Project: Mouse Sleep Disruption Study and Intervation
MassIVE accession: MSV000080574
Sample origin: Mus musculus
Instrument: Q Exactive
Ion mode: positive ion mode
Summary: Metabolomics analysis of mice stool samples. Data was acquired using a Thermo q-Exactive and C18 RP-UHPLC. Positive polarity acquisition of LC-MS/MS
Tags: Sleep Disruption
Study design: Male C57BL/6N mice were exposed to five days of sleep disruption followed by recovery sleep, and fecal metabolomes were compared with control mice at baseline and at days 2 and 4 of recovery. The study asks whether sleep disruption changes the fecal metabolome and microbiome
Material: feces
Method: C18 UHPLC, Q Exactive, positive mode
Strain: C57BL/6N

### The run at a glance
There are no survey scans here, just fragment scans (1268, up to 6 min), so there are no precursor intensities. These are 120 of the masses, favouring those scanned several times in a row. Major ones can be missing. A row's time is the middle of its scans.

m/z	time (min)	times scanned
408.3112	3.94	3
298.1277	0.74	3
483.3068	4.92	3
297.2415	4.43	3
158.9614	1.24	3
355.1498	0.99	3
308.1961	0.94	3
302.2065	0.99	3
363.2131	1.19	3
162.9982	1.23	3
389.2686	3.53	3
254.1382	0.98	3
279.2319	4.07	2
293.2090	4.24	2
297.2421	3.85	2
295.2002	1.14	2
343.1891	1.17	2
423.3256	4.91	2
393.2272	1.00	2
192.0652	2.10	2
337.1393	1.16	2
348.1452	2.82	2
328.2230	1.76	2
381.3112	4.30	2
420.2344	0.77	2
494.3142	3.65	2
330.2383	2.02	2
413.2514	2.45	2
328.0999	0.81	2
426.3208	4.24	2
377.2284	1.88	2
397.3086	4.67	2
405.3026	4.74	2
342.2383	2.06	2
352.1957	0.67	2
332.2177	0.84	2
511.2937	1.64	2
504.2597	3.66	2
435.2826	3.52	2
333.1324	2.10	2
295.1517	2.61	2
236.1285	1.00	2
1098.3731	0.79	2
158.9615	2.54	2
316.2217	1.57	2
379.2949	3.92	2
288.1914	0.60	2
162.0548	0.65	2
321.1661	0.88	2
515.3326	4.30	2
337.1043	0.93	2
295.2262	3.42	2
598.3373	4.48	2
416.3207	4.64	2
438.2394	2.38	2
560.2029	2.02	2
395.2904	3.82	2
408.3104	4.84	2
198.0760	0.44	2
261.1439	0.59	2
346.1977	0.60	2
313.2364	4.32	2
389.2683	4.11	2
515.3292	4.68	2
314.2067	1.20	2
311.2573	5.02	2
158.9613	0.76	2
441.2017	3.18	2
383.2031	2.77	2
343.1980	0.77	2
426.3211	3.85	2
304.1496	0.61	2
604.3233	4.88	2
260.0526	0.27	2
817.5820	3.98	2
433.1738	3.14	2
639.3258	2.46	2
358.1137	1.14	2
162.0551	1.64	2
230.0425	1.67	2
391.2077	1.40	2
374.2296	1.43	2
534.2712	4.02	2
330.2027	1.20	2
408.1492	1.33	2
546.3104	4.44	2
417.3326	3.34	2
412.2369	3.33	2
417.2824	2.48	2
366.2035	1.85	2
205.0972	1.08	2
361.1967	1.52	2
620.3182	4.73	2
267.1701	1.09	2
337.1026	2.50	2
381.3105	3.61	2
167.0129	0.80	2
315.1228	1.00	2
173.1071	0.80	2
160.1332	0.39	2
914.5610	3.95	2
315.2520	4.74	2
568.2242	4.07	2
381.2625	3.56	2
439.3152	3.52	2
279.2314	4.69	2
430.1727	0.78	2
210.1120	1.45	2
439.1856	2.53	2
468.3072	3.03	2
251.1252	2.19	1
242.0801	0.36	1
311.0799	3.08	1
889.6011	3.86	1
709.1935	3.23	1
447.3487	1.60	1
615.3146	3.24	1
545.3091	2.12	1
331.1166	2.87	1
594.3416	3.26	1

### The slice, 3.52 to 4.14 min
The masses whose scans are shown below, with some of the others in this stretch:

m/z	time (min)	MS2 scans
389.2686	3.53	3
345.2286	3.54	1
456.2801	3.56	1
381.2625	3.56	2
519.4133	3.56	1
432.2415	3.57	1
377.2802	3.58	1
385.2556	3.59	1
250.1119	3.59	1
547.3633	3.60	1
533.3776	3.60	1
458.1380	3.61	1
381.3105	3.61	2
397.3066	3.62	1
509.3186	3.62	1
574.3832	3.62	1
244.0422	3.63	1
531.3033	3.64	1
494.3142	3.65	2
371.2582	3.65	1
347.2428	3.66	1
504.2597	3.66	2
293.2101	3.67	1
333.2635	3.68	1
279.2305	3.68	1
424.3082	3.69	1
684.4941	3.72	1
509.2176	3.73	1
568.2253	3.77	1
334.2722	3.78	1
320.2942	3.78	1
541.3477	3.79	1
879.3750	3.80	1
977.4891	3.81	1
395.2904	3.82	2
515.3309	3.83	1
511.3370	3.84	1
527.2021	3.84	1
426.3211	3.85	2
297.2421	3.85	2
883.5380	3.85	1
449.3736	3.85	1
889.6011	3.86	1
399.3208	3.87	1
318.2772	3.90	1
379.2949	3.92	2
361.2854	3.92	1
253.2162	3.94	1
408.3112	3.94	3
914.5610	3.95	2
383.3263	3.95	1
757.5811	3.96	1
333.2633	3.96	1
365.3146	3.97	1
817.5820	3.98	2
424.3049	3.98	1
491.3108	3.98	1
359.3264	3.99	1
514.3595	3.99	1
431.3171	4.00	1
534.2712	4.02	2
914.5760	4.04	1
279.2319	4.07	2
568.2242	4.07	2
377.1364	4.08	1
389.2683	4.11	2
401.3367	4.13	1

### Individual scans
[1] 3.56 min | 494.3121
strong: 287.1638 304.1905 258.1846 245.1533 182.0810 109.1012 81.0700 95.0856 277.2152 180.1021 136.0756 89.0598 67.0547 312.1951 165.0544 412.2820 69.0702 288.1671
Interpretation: C27H44NO7+; most likely C27H43NO7 as [M+H]+. No structure assigned. (p = 0.85).
Peaks:
  304.1905 C18H26NO3+
  287.1638 C18H23O3+
  277.2152 C18H29O2+
  258.1846 C17H24NO+
  245.1533 C16H21O2+
  182.0810 C9H12NO3+
  180.1021 C10H14NO2+
  165.0544 C9H9O3+
  136.0756 C8H10NO+
  109.1012 C8H13+
  95.0856 C7H11+
  81.0700 C6H9+
  69.0702 C5H9+
  67.0547 C5H7+

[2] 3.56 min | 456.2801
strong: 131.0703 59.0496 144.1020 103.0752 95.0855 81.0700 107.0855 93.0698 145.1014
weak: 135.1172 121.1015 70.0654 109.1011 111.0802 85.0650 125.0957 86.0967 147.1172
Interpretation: Small ions: 147.1172 C11H15+, 145.1014 C11H13+, 135.1172 C10H15+, 121.1015 C9H13+, 109.1011 C8H13+, 107.0855 C8H11+, 95.0855 C7H11+, 93.0698 C7H9+, 86.0967 C5H12N+, 85.0650 C5H9O+, 81.0700 C6H9+, 70.0654 C4H8N+, 59.0496 C3H7O+. Ranked ion formulas (unconfirmed): C20H42NO10+, score 0.43.

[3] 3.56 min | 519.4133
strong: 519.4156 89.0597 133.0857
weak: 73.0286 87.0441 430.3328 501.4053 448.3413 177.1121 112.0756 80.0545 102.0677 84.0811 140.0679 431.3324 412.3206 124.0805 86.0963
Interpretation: Ion formula probably C31H55N2O4+. (p = 0.69).
Peaks:
  519.4156 precursor
  501.4053 C31H53N2O3+ (loss of H2O)
  448.3413 C27H46NO4+ (loss of C4H9N)
  430.3328 C27H44NO3+ (loss of C4H11NO)
  112.0756 C6H10NO+
  87.0441 C4H7O2+
  86.0963 C5H12N+
  84.0811 C5H10N+
  73.0286 C3H5O2+

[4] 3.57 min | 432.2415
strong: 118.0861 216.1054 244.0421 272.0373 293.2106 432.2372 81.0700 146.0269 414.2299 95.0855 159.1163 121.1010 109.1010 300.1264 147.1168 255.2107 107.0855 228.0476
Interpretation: Ion formula probably C21H38NO6S+. This scan alone may not settle the call. (p = 0.72).
Peaks:
  432.2372 precursor
  414.2299 C21H36NO5S+ (loss of H2O)
  300.1264 C14H22NO4S+
  293.2106 C18H29O3+
  255.2107 C19H27+
  228.0476 C13H10NOS+
  216.1054 C10H18NO2S+
  159.1163 C12H15+
  147.1168 C11H15+
  146.0269 C5H8NO2S+
  121.1010 C9H13+
  118.0861 C5H12NO2+
  109.1010 C8H13+
  107.0855 C8H11+
  95.0855 C7H11+
  81.0700 C6H9+

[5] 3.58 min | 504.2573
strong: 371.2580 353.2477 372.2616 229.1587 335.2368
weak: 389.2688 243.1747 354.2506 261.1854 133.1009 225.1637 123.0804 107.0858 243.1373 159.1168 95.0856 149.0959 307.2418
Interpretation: Ion formula probably C24H42NO8S+.

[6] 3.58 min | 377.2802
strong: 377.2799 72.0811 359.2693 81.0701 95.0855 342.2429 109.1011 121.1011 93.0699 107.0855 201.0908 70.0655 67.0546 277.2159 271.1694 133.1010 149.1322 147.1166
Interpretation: Ion formula probably C22H37N2O3+. (p = 0.72).
Peaks:
  377.2799 precursor
  359.2693 C22H35N2O2+ (loss of H2O)
  342.2429 C22H32NO2+ (loss of H2O + NH3)
  277.2159 C18H29O2+
  201.0908 C13H13O2+
  149.1322 C11H17+
  147.1166 C11H15+
  133.1010 C10H13+
  121.1011 C9H13+
  109.1011 C8H13+
  107.0855 C8H11+
  95.0855 C7H11+
  93.0699 C7H9+
  81.0701 C6H9+
  72.0811 C4H10N+
  70.0655 C4H8N+
  67.0546 C5H7+

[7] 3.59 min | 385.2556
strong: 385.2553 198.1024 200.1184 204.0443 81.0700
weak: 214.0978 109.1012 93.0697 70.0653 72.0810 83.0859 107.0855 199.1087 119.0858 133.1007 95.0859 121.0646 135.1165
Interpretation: Small ions: 135.1165 C10H15+, 133.1007 C10H13+, 119.0858 C9H11+, 109.1012 C8H13+, 107.0855 C8H11+, 95.0859 C7H11+, 93.0697 C7H9+, 83.0859 C6H11+, 81.0700 C6H9+, 72.0810 C4H10N+, 70.0653 C4H8N+. Often a marker: 70.0653 (proline immonium); isomers are possible.

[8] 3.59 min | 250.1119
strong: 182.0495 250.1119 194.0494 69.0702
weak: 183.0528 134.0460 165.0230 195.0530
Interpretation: [M+H]+ of C11H15N5S; best candidate, uncertain: N-(3-methylbut-2-enyl)-2-methylsulfanyl-7H-purin-6-amine, CSc1nc(NCC=C(C)C)c2[nH]cnc2n1. (p = 0.62).
Peaks:
  250.1119 precursor
  194.0494 C7H8N5S+ (loss of C4H8)
  182.0495 C6H8N5S+ (loss of C5H8)
  69.0702 C5H9+
Ranked candidates for C11H15N5S [M+H]+:
  N-(3-methylbut-2-enyl)-2-methylsulfanyl-7H-purin-6-amine, CSc1nc(NCC=C(C)C)c2[nH]cnc2n1 (62%)
  something else (38%)

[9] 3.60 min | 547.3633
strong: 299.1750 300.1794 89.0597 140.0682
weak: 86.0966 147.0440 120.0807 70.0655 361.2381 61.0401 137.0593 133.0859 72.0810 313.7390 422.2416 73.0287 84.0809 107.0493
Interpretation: Ion formula probably C32H51O7+. This scan alone may not settle the call. Some main peaks are unassigned, so the spectrum may be mixed.

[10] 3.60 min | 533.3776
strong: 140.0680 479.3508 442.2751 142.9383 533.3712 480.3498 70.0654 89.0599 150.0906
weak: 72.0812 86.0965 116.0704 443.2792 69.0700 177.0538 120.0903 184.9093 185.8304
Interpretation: Small ions: 116.0704 C5H10NO2+, 89.0599 C4H9O2+, 86.0965 C5H12N+, 72.0812 C4H10N+, 70.0654 C4H8N+, 69.0700 C5H9+.

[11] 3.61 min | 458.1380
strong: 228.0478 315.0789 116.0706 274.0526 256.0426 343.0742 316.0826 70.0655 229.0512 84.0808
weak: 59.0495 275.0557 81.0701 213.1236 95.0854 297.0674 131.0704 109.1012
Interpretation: Ion formula probably C22H24N3O6S+. (p = 0.65).
Peaks:
  343.0742 C17H15N2O4S+
  315.0789 C16H15N2O3S+
  274.0526 C14H12NO3S+
  256.0426 C14H10NO2S+
  228.0478 C13H10NOS+
  213.1236 C10H17N2O3+
  131.0704 C6H11O3+
  116.0706 C5H10NO2+
  109.1012 C8H13+
  95.0854 C7H11+
  84.0808 C5H10N+
  81.0701 C6H9+
  70.0655 C4H8N+
  59.0495 C3H7O+
Ranked candidates for C22H23N3O6S [M+H]+:
  O=C(NC(CO)C(=O)N1CCCC1C(=O)O)C1CSC(c2ccc3ccccc3c2O)=N1 (in silico) (16%)
  something else (84%)

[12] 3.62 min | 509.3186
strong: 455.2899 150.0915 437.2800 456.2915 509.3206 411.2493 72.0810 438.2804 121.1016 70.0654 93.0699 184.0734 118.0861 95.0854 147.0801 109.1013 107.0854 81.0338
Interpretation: C27H45N2O7+; most likely C27H44N2O7 as [M+H]+. No structure assigned. (p = 0.77).
Peaks:
  509.3206 precursor
  455.2899 C27H39N2O4+ (loss of 3 H2O)
  437.2800 C27H37N2O3+
  411.2493 C21H35N2O6+ (loss of C6H10O)
  150.0915 C9H12NO+
  147.0801 C10H11O+
  121.1016 C9H13+
  118.0861 C5H12NO2+
  109.1013 C8H13+
  107.0854 C8H11+
  95.0854 C7H11+
  93.0699 C7H9+
  81.0338 C5H5O+
  72.0810 C4H10N+
  70.0654 C4H8N+

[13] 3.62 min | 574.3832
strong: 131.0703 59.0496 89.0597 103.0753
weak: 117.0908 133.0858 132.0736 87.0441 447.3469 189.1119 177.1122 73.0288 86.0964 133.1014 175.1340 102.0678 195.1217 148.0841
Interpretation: C26H56NO12+; most likely C26H52O12 as [M+NH4]+. No structure assigned. (p = 0.88).
Peaks:
  133.0858 C6H13O3+
  131.0703 C6H11O3+
  117.0908 C6H13O2+
  103.0753 C5H11O2+
  89.0597 C4H9O2+
  59.0496 C3H7O+
Ranked candidates:
  COCCOCCOCCOCCOCCOCCOCCOCCOCCOCCC(=O)OC(C)(C)C as [M+NH4]+ (10%)
  COCCOCCOCCOCCOCCOCCNCCOCCOCCOCCOCCOCCOC as [M+H]+ (5%)
  CCCCOCCOCCOCCOCCOCCOCCOCCOCCOCCOCCC(=O)OC as [M+NH4]+ (5%)
  something else (80%)

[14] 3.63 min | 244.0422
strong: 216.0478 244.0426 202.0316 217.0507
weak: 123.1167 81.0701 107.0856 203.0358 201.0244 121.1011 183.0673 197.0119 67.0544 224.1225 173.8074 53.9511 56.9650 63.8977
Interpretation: C13H10NO2S+; most likely C13H9NO2S as [M+H]+. No structure assigned. (p = 0.72).
Peaks:
  244.0426 precursor
  216.0478 C12H10NOS+ (loss of CO)
  202.0316 C11H8NOS+ (loss of C2H2O)

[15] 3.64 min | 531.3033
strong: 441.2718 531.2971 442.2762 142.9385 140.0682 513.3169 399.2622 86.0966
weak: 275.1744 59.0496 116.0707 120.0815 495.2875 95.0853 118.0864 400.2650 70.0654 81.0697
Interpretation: Appears at about the same time as scan 12, and the two masses fit one molecule, C27H44N2O7, as [M+H]+ there and [M+Na]+ here. The ion is then C27H44N2NaO7+.
Peaks:
  441.2718 C24H38N2NaO4+ (loss of C3H6O3)
  399.2622 C22H36N2NaO3+
  140.0682 C5H11NNaO2+
  120.0815 C8H10N+
  118.0864 C5H12NO2+
  116.0707 C5H10NO2+
  95.0853 C7H11+
  86.0966 C5H12N+
  81.0697 C6H9+
  70.0654 C4H8N+
  59.0496 C3H7O+

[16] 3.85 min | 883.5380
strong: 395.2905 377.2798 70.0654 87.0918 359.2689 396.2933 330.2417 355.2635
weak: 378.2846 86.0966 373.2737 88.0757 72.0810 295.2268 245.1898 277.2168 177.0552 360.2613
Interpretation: Small ions: 88.0757 C4H10NO+, 87.0918 C4H11N2+, 86.0966 C5H12N+, 72.0810 C4H10N+, 70.0654 C4H8N+. Often a marker: 70.0654 (proline immonium); isomers are possible.

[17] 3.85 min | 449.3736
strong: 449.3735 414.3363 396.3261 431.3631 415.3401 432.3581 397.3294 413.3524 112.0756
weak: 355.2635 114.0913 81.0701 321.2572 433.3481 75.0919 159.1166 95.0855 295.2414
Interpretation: C27H49N2O3+; most likely C27H48N2O3 as [M+H]+. No structure assigned. (p = 0.80).
Peaks:
  449.3735 precursor
  431.3631 C27H47N2O2+ (loss of H2O)
  414.3363 C27H44NO2+ (loss of H2O + NH3)
  413.3524 C27H45N2O+ (loss of 2 H2O)
  396.3261 C27H42NO+ (loss of 2 H2O + NH3)
  321.2572 C24H33+
  159.1166 C12H15+
  114.0913 C6H12NO+
  112.0756 C6H10NO+
  95.0855 C7H11+
  81.0701 C6H9+
  75.0919 C3H11N2+
Ranked candidates for C27H48N2O3 [M+H]+:
  CC(CCC(=O)NCCCN)C1CCC2C3CCC4CC(O)CCC4(C)C3CC(O)C12C (in silico) (5%)
  CC(CCC(=O)NCCCN)C1CCC2C3CC(O)C4CC(O)CCC4(C)C3CCC12C (in silico) (5%)
  something else (90%)

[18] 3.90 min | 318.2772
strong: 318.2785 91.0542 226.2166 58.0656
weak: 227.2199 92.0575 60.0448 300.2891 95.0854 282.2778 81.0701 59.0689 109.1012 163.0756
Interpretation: C21H36NO+; most likely C21H36NO as [M]+. No structure assigned. (p = 0.94).
Peaks:
  318.2785 precursor
  226.2166 C14H28NO+ (loss of C7H8)
  91.0542 C7H7+
  60.0448 C2H6NO+
  58.0656 C3H8N+
Ranked candidates for C21H36NO [M]+:
  CC(=O)CCCCCCCCCC[N+](C)(C)Cc1ccccc1 (in silico) (23%)
  something else (77%)

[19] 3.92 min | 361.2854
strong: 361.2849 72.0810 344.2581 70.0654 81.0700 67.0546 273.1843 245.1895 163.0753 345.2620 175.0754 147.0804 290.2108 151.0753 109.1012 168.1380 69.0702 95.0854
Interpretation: Composition C22H37N2O2+; not identified further. (p = 0.99).
Peaks:
  361.2849 precursor
  344.2581 C22H34NO2+ (loss of NH3)
  290.2108 C18H28NO2+ (loss of C4H9N)
  273.1843 C18H25O2+ (loss of C4H12N2)
  245.1895 C17H25O+
  175.0754 C11H11O2+
  168.1380 C10H18NO+
  163.0753 C10H11O2+
  151.0753 C9H11O2+
  147.0804 C10H11O+
  109.1012 C8H13+
  95.0854 C7H11+
  81.0700 C6H9+
  72.0810 C4H10N+
  70.0654 C4H8N+
  69.0702 C5H9+
  67.0546 C5H7+

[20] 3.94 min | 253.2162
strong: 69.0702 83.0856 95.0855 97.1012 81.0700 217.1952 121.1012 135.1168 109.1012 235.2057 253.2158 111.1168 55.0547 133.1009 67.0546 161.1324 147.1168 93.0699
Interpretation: Composition C16H29O2+; not identified further. (p = 1.00).
Peaks:
  253.2158 precursor
  235.2057 C16H27O+ (loss of H2O)
  217.1952 C16H25+ (loss of 2 H2O)
  135.1168 C10H15+
  133.1009 C10H13+
  121.1012 C9H13+
  111.1168 C8H15+
  109.1012 C8H13+
  97.1012 C7H13+
  95.0855 C7H11+
  93.0699 C7H9+
  83.0856 C6H11+
  81.0700 C6H9+
  69.0702 C5H9+
  67.0546 C5H7+
  55.0547 C4H7+

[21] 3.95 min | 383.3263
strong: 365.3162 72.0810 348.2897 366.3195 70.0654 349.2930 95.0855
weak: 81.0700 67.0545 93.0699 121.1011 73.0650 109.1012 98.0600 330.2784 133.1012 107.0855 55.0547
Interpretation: C22H43N2O3+; most likely C22H42N2O3 as [M+H]+. No structure assigned. (p = 0.97).
Peaks:
  365.3162 C22H41N2O2+ (loss of H2O)
  348.2897 C22H38NO2+ (loss of H2O + NH3)
  330.2784 C22H36NO+ (loss of 2 H2O + NH3)
  121.1011 C9H13+
  109.1012 C8H13+
  98.0600 C5H8NO+
  95.0855 C7H11+
  93.0699 C7H9+
  81.0700 C6H9+
  73.0650 C4H9O+
  72.0810 C4H10N+
  70.0654 C4H8N+
  67.0545 C5H7+

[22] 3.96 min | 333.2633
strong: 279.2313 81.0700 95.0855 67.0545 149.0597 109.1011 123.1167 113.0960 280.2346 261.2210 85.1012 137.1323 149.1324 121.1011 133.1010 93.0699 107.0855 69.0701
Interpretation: C18H37O5+; most likely C18H36O5 as [M+H]+. No structure assigned. (p = 0.98).
Peaks:
  279.2313 C18H31O2+ (loss of 3 H2O)
  261.2210 C18H29O+
  149.1324 C11H17+
  137.1323 C10H17+
  133.1010 C10H13+
  123.1167 C9H15+
  121.1011 C9H13+
  113.0960 C7H13O+
  109.1011 C8H13+
  107.0855 C8H11+
  95.0855 C7H11+
  93.0699 C7H9+
  85.1012 C6H13+
  81.0700 C6H9+
  69.0701 C5H9+
  67.0545 C5H7+
Ranked candidates for C18H36O5 [M+H]+:
  CCCCCC(O)C(O)CC(O)CCCCCCCCC(=O)O (in silico) (5%)
  9,10,13-trihydroxystearic acid, CCCCCC(O)CCC(O)C(O)CCCCCCCC(=O)O (4%)
  9,12,13-trihydroxyoctadecanoic acid, CCCCCC(O)C(O)CCC(O)CCCCCCCC(=O)O (in silico) (3%)
  something else (88%)

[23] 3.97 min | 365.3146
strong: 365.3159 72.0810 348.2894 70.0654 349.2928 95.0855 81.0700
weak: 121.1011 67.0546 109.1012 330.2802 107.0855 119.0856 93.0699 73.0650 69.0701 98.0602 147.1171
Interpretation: Elutes with scan 21, and together they fit one molecule, C22H42N2O3, as [M+H]+ there and [M+H-H2O]+ here. So this ion is probably C22H41N2O2+.
Peaks:
  365.3159 precursor
  348.2894 C22H38NO2+ (loss of NH3)
  330.2802 C22H36NO+ (loss of H2O + NH3)
  147.1171 C11H15+
  121.1011 C9H13+
  119.0856 C9H11+
  109.1012 C8H13+
  107.0855 C8H11+
  98.0602 C5H8NO+
  95.0855 C7H11+
  93.0699 C7H9+
  81.0700 C6H9+
  73.0650 C4H9O+
  72.0810 C4H10N+
  70.0654 C4H8N+
  69.0701 C5H9+
  67.0546 C5H7+

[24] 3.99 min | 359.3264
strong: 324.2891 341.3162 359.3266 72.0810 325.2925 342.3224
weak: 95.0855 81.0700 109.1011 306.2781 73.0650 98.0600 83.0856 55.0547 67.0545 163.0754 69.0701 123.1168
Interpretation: C20H43N2O3+; most likely C20H42N2O3 as [M+H]+. No structure assigned. (p = 1.00).
Peaks:
  359.3266 precursor
  341.3162 C20H41N2O2+ (loss of H2O)
  324.2891 C20H38NO2+ (loss of H2O + NH3)
  306.2781 C20H36NO+ (loss of 2 H2O + NH3)
  109.1011 C8H13+
  95.0855 C7H11+
  81.0700 C6H9+
  73.0650 C4H9O+
  72.0810 C4H10N+
Ranked candidates for C20H42N2O3 [M+H]+:
  NCCCCNC(=O)CCCCCCCCC(O)CCCCCCO (in silico) (9%)
  NCCCCNC(=O)CCCCCCCC(O)CCCCCCCO (in silico) (7%)
  something else (84%)

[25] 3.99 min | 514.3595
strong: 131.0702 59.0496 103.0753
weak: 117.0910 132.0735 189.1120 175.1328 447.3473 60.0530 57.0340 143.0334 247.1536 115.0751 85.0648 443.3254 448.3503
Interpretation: C24H52NO10+; most likely C24H48O10 as [M+NH4]+. No structure assigned. (p = 0.98).
Peaks:
  131.0702 C6H11O3+
  117.0910 C6H13O2+
  103.0753 C5H11O2+
  59.0496 C3H7O+
Ranked candidates for C24H48O10 [M+NH4]+:
  CC(O)COC(C)COC(C)COC(C)COC(C)COC(C)COC(C)COC(C)C(=O)O (in silico) (16%)
  CC(O)COC(C)COC(C)COC(C)C(=O)OC(C)COC(C)COC(C)COC(C)CO (8%)
  CC(O)COC(C)COC(C)COC(C)COC(C)COC(C)COC(C)COCCC(=O)O (4%)
  something else (72%)

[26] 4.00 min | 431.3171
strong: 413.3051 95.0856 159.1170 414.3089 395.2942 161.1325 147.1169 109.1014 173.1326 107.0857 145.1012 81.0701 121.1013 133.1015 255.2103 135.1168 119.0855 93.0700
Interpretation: Composition C27H43O4+; not identified further. (p = 1.00). Likely class: Steroids and steroid derivatives.
Peaks:
  413.3051 C27H41O3+ (loss of H2O)
  395.2942 C27H39O2+ (loss of 2 H2O)
  255.2103 C19H27+
  173.1326 C13H17+
  161.1325 C12H17+
  159.1170 C12H15+
  147.1169 C11H15+
  145.1012 C11H13+
  135.1168 C10H15+
  133.1015 C10H13+
  121.1013 C9H13+
  119.0855 C9H11+
  109.1014 C8H13+
  107.0857 C8H11+
  95.0856 C7H11+
  93.0700 C7H9+
  81.0701 C6H9+

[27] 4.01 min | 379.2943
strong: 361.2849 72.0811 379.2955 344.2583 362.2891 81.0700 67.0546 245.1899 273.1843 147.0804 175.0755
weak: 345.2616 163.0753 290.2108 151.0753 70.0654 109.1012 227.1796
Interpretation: Composition C22H39N2O3+; not identified further. (p = 1.00).
Peaks:
  379.2955 precursor
  361.2849 C22H37N2O2+ (loss of H2O)
  344.2583 C22H34NO2+ (loss of H2O + NH3)
  290.2108 C18H28NO2+ (loss of C4H11NO)
  245.1899 C17H25O+
  175.0755 C11H11O2+
  163.0753 C10H11O2+
  151.0753 C9H11O2+
  147.0804 C10H11O+
  109.1012 C8H13+
  81.0700 C6H9+
  72.0811 C4H10N+
  70.0654 C4H8N+
  67.0546 C5H7+

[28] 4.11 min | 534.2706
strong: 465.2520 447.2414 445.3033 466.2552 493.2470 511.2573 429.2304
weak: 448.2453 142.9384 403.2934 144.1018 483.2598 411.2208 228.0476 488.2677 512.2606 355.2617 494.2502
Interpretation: Ranked ion formulas (unconfirmed): C25H44NO9S+, score 0.13.

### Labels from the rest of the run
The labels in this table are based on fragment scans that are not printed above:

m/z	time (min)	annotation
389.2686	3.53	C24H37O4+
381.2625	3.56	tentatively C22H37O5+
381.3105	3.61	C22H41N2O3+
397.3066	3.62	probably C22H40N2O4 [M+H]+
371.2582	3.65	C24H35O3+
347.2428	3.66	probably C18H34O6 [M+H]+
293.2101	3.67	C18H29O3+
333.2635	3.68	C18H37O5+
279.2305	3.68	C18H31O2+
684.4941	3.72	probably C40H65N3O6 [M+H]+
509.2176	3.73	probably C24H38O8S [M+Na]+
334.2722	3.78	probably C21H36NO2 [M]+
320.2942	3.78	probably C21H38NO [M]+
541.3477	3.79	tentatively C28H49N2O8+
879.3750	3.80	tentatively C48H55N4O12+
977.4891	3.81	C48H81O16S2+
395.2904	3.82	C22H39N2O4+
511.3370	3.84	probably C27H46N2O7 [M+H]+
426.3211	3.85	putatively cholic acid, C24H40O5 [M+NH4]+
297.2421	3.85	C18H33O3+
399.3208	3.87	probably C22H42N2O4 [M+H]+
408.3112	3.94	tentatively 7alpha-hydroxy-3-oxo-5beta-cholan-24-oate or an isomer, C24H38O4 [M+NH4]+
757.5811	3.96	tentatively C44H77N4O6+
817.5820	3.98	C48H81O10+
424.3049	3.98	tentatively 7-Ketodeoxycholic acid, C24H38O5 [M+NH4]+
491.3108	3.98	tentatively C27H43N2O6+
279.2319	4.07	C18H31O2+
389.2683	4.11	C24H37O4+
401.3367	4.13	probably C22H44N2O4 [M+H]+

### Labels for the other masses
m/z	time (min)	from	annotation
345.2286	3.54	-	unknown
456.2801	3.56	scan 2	unknown
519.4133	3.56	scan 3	tentatively C31H55N2O4+
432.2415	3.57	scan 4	tentatively C21H38NO6S+
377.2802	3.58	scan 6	tentatively C22H37N2O3+
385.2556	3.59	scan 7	unknown
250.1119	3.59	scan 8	tentatively N-(3-methylbut-2-enyl)-2-methylsulfanyl-7H-purin-6-amine, C11H15N5S [M+H]+
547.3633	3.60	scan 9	tentatively C32H51O7+ (the spectrum may be mixed)
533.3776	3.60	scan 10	unknown
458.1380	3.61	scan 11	tentatively C22H24N3O6S+
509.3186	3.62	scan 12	probably C27H44N2O7 [M+H]+
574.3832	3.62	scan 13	probably C26H52O12 [M+NH4]+
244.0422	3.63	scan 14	probably C13H9NO2S [M+H]+
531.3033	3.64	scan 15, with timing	probably [M+Na]+ of the molecule that gives 509.3186 (C27H44N2O7)
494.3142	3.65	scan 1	probably C27H43NO7 [M+H]+
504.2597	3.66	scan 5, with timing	probably [M+NH4]+ of the molecule that gives 509.2176 (C24H38O8S)
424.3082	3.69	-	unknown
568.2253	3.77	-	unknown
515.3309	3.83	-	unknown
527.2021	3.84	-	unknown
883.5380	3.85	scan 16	unknown
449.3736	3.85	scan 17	probably C27H48N2O3 [M+H]+
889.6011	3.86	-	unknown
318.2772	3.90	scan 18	probably C21H36NO [M]+
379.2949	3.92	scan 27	C22H39N2O3+
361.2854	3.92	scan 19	C22H37N2O2+
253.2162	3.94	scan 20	C16H29O2+
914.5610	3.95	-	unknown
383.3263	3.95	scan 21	probably C22H42N2O3 [M+H]+
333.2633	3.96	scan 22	probably C18H36O5 [M+H]+
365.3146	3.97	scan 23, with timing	probably [M+H-H2O]+ of the molecule that gives 383.3263 (C22H42N2O3)
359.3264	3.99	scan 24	probably C20H42N2O3 [M+H]+
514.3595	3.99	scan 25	probably C24H48O10 [M+NH4]+
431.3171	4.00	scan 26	C27H43O4+
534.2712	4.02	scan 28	unknown
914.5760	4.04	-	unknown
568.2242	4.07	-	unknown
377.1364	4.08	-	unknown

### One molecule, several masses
- At 3.62 min, 2 masses probably come from one molecule, C27H44N2O7: 509.3186 [M+H]+ and 531.3033 [M+Na]+.
- At 3.73 min, 2 masses probably come from one molecule, C24H38O8S: 509.2176 [M+Na]+ and 504.2597 [M+NH4]+.
- At 3.95 min, 2 masses probably come from one molecule, C22H42N2O3: 383.3263 [M+H]+ and 365.3146 [M+H-H2O]+.